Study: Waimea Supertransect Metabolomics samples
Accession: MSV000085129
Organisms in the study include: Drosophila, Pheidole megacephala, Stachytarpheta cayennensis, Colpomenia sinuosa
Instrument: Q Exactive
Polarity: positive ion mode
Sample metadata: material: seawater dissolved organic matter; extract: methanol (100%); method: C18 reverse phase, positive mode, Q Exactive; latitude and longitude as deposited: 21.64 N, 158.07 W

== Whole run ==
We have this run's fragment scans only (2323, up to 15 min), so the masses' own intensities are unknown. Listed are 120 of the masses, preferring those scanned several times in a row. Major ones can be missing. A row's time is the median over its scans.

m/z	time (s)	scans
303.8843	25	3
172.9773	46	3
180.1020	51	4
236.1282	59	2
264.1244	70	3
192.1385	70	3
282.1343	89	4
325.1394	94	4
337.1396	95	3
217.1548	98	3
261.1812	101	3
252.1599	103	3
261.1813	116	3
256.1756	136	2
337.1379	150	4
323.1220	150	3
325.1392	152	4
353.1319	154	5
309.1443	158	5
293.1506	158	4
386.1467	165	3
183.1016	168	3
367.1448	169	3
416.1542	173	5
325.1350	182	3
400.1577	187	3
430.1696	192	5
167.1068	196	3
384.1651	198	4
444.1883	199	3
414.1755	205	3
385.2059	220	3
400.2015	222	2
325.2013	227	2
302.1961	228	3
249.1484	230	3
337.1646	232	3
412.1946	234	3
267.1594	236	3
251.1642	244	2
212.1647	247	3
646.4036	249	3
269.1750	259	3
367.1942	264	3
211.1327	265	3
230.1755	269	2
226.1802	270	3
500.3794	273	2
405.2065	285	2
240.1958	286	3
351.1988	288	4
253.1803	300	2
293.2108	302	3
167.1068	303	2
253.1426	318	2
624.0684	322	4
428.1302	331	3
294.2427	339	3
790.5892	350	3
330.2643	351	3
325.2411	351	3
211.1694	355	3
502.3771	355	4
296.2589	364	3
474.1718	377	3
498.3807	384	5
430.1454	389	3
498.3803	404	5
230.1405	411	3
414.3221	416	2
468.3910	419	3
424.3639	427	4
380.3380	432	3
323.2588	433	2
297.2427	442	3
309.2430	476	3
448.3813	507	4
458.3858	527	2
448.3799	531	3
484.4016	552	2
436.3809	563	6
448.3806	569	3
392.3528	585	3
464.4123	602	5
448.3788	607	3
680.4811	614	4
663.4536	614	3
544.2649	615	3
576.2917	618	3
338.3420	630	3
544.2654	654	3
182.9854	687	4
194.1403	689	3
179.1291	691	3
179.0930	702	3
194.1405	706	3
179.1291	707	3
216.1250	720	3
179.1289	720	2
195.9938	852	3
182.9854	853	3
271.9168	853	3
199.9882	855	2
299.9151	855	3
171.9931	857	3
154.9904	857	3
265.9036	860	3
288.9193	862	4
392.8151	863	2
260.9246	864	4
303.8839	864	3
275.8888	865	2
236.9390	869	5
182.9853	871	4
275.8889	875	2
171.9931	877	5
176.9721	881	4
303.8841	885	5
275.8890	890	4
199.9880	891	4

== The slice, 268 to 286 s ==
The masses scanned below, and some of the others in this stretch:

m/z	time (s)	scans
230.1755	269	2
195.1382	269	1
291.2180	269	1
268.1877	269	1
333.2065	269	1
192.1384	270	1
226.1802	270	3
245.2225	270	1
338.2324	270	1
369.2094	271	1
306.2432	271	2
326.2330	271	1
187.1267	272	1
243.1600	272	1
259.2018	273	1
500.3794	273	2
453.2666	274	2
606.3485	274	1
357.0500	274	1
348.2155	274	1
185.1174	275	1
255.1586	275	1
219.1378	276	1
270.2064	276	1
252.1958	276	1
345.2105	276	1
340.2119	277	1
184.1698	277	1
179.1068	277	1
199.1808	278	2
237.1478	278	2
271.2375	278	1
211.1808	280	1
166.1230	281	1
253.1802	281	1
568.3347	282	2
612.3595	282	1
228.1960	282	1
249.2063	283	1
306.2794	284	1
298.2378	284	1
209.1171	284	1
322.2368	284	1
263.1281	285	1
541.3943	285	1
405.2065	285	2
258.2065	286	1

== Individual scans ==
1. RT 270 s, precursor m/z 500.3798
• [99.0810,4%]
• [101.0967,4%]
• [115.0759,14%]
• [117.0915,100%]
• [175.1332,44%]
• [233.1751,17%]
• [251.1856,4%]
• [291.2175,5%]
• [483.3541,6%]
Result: Tentatively PPG (8), CC(O)COC(C)COC(C)COC(C)COC(C)COC(C)COC(C)COC(C)CO (C24H50O9, [M+NH4]+). Likely class: Organooxygen compounds.
Structure candidates for C24H50O9 [M+NH4]+, most likely first: PPG (8), CC(O)COC(C)COC(C)COC(C)COC(C)COC(C)COC(C)COC(C)CO 0.66; OCCCOCCCOCCCOCCCOCCCOCCCOCCCOCCCO 0.05; CC(O)COC(C)COC(C)COC(C)COCC(C)OCC(C)OCC(C)OCC(C)O 0.04; other 0.25

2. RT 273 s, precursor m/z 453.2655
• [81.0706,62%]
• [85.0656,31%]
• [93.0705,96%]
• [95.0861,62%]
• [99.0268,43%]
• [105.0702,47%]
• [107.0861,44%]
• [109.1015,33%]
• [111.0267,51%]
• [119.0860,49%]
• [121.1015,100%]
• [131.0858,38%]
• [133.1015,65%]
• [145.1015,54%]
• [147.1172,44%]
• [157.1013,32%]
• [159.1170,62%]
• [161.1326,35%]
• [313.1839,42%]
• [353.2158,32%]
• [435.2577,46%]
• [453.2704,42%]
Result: Peaks explained: 159.1170 C12H15+, 133.1015 C10H13+, 121.1015 C9H13+, 95.0861 C7H11+, 93.0705 C7H9+, 81.0706 C6H9+. Level 4: C28H36O5 | [M+H]+.

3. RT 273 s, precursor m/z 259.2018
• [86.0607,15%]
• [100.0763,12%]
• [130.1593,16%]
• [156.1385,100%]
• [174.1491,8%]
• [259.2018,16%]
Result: Likely formula C13H26N2O3 ([M+H]+, ion C13H27N2O3+). Likely class: Carboxylic acids and derivatives.

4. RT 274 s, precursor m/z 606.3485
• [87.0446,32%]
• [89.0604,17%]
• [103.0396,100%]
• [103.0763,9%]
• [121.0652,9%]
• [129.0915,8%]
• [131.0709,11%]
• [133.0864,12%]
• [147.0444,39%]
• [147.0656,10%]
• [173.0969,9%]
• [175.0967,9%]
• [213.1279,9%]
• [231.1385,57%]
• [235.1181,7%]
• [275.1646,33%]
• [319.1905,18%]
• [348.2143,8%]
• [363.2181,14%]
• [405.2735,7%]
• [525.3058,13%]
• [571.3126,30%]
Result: Fragment formulas: 231.1385 C15H19O2+, 103.0396 C4H7O3+. Likely formula C29H48O12 ([M+NH4]+, ion C29H52NO12+).

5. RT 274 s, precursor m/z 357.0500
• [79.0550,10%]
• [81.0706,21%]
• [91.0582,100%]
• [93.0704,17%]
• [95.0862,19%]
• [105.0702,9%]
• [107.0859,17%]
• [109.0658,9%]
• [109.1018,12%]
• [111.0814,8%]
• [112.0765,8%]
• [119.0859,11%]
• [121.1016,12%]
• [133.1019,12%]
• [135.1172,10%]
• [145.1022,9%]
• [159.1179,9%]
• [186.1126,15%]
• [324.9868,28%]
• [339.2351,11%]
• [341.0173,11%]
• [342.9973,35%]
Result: Fragments with one fitting formula: 121.1016 C9H13+, 107.0859 C8H11+, 95.0862 C7H11+, 93.0704 C7H9+, 81.0706 C6H9+.

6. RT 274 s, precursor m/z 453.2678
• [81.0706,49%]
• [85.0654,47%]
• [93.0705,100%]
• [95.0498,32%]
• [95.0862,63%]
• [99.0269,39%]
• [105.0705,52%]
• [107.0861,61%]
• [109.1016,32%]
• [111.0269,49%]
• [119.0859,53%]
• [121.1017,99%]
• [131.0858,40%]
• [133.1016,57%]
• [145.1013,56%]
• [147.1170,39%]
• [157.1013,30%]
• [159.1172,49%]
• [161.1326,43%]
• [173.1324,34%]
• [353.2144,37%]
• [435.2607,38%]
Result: Fragments with one fitting formula: 133.1016 C10H13+, 121.1017 C9H13+, 107.0861 C8H11+, 95.0862 C7H11+, 93.0705 C7H9+. Ranked ion formulas (unconfirmed): C25H41O5S+ 0.57.

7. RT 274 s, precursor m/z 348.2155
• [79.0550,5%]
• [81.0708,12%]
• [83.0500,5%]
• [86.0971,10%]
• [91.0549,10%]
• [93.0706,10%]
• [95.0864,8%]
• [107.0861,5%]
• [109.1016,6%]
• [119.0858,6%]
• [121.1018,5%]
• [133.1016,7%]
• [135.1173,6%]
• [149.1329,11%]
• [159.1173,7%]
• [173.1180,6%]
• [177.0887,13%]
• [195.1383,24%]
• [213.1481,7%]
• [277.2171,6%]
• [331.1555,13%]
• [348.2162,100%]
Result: Fragments with one fitting formula: 149.1329 C11H17+, 93.0706 C7H9+, 91.0549 C7H7+, 86.0971 C5H12N+, 81.0708 C6H9+. Often a marker: 91.0549 (benzyl or tropylium), 86.0971 (leucine or isoleucine immonium); isomers are possible.

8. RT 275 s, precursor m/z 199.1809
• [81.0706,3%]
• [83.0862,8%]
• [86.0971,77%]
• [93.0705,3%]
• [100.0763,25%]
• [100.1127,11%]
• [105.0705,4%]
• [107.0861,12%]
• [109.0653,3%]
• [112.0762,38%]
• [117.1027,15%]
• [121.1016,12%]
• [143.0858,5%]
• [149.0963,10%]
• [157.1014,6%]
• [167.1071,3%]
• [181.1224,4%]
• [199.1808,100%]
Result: Likely formula C11H22N2O ([M+H]+, ion C11H23N2O+).

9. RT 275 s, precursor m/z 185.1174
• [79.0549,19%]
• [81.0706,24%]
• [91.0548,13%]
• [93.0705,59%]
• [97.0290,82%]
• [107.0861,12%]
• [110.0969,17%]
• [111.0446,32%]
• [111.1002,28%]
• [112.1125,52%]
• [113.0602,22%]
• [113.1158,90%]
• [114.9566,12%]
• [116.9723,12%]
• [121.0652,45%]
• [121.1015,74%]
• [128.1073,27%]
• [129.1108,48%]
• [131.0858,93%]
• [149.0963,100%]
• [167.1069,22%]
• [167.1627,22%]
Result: Precursor loses H2O to 167.1069, 2 H2O to 149.0963, 3 H2O to 131.0858, CH2O2 + H2O to 121.1015. Likely formula C10H16O3 ([M+H]+, ion C10H17O3+).

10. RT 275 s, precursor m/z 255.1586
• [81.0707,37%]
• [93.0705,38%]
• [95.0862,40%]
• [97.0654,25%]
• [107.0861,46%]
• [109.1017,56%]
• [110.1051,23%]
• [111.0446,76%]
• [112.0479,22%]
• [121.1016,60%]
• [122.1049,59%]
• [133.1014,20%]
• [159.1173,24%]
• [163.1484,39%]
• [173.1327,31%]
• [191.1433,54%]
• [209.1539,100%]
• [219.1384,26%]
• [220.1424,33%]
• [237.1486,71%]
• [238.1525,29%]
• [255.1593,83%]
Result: Precursor loses H2O to 237.1486, CH2O2 to 209.1539, CH2O2 + H2O to 191.1433, C6H10O4 to 109.1017. Tentative composition C14H23O4+.

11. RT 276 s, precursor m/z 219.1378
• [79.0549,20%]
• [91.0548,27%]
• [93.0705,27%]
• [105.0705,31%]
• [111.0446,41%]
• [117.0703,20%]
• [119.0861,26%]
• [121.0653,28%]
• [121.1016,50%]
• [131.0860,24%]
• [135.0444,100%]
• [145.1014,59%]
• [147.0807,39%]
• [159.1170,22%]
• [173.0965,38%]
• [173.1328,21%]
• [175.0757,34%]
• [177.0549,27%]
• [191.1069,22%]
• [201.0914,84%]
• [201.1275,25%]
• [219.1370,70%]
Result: Composition C14H19O2+; not identified further.

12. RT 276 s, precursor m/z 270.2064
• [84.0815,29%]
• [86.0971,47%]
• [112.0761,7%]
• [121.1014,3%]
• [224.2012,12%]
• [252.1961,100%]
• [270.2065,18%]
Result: Peaks explained: 252.1961 C15H26NO2+, 224.2012 C14H26NO+, 112.0761 C6H10NO+, 86.0971 C5H12N+, 84.0815 C5H10N+. Likely formula C15H27NO3 ([M+H]+, ion C15H28NO3+). Likely class: Fatty Acyls.
Structure candidates for C15H27NO3 [M+H]+, most likely first: 10-oxo-10-piperidin-1-yldecanoic acid, O=C(O)CCCCCCCCC(=O)N1CCCCC1 (in silico) 0.21; other 0.79

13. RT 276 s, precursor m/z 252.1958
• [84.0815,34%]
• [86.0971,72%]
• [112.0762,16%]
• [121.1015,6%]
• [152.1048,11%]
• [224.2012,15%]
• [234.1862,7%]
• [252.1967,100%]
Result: Elutes with scan 12, and together they fit one molecule, C15H27NO3, as [M+H]+ there and [M+H-H2O]+ here. So this ion is probably C15H26NO2+.

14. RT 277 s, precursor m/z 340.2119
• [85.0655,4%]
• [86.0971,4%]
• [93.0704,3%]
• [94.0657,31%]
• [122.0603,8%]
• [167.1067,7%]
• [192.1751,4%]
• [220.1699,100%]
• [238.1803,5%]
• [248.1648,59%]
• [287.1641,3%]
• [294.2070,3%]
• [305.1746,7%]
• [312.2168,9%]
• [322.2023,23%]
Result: Assigned ions: 322.2023 C18H28NO4+, 248.1648 C15H22NO2+, 220.1699 C14H22NO+, 167.1067 C10H15O2+, 122.0603 C7H8NO+, 94.0657 C6H8N+. Composition C18H30NO5+; not identified further.

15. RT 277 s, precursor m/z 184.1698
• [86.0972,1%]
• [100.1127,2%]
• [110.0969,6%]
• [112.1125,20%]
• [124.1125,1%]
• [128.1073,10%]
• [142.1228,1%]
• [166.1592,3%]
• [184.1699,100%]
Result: Assigned ions: 166.1592 C11H20N+, 128.1073 C7H14NO+, 112.1125 C7H14N+, 110.0969 C7H12N+. Likely formula C11H21NO ([M+H]+, ion C11H22NO+).

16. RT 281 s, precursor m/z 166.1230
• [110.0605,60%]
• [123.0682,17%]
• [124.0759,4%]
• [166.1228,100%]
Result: Peaks explained: 124.0759 C7H10NO+, 110.0605 C6H8NO+. Composition C10H16NO+; not identified further.

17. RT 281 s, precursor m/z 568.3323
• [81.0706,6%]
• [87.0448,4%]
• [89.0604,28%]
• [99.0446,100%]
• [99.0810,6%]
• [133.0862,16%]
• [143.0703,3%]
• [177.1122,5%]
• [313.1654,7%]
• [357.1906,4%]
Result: Likely formula C26H46O12 ([M+NH4]+, ion C26H50NO12+).

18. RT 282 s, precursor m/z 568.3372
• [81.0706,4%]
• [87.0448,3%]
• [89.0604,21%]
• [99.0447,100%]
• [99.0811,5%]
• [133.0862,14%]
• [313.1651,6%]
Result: Fragments with one fitting formula: 99.0447 C5H7O2+, 89.0604 C4H9O2+. Often a marker: 89.0604 (polyethylene glycol unit); isomers are possible.

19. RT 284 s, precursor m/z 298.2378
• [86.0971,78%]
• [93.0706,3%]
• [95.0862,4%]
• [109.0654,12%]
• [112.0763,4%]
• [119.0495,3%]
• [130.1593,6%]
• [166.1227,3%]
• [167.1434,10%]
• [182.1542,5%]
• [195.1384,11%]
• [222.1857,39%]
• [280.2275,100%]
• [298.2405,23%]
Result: Composition C17H32NO3+; not identified further.

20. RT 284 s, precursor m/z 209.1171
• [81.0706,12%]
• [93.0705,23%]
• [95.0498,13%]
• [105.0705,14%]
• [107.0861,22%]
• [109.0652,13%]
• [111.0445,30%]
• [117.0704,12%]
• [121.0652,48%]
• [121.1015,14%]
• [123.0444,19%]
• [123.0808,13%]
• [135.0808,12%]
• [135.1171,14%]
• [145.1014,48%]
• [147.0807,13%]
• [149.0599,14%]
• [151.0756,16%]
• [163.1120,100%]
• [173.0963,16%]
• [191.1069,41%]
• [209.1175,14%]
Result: Assigned product ions: 163.1120 C11H15O+, 121.0652 C8H9O+. Composition C12H17O3+; not identified further.

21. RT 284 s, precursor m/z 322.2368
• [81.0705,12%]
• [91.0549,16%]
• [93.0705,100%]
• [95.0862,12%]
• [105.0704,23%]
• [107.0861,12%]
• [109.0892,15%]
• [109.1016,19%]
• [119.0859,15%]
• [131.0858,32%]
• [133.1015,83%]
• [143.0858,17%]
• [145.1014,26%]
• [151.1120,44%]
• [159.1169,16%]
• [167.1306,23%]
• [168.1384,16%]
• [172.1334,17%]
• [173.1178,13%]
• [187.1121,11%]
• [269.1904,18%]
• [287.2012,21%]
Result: Composition C19H32NO3+; not identified further.

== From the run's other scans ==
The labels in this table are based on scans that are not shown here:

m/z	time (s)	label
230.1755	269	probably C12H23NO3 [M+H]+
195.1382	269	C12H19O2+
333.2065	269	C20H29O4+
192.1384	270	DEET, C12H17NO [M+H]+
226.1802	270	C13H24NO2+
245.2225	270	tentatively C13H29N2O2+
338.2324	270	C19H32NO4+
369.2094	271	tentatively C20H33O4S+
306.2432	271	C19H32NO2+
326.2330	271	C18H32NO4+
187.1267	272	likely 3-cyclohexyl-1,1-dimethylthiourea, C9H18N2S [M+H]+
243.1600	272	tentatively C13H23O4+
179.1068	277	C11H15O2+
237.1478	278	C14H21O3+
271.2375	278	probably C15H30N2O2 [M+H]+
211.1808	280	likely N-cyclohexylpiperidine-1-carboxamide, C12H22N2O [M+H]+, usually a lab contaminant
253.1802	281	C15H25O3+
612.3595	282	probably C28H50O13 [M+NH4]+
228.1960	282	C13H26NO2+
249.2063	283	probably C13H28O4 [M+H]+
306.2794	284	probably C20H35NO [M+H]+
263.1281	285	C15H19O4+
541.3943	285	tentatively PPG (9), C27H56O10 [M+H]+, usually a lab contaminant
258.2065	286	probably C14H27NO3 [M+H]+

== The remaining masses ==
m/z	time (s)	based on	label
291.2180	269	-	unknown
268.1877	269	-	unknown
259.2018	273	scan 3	probably C13H26N2O3 [M+H]+
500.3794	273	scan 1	tentatively PPG (8), C24H50O9 [M+NH4]+, usually a lab contaminant
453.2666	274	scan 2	probably C28H36O5 [M+H]+
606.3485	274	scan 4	probably C29H48O12 [M+NH4]+
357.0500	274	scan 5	unknown
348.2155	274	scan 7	unknown
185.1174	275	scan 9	probably C10H16O3 [M+H]+
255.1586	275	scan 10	tentatively C14H23O4+
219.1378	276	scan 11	C14H19O2+
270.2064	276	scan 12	probably C15H27NO3 [M+H]+
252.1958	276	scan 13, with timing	probably [M+H-H2O]+ of the molecule that gives 270.2064 (C15H27NO3)
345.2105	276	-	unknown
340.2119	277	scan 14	C18H30NO5+
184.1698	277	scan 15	probably C11H21NO [M+H]+
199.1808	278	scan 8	probably C11H22N2O [M+H]+
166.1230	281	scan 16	C10H16NO+
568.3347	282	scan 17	probably C26H46O12 [M+NH4]+
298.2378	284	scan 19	C17H32NO3+
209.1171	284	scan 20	C12H17O3+
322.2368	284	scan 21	C19H32NO3+
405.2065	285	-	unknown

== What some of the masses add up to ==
- At 276 s, 2 masses probably come from one molecule, C15H27NO3: 270.2064 [M+H]+ and 252.1958 [M+H-H2O]+.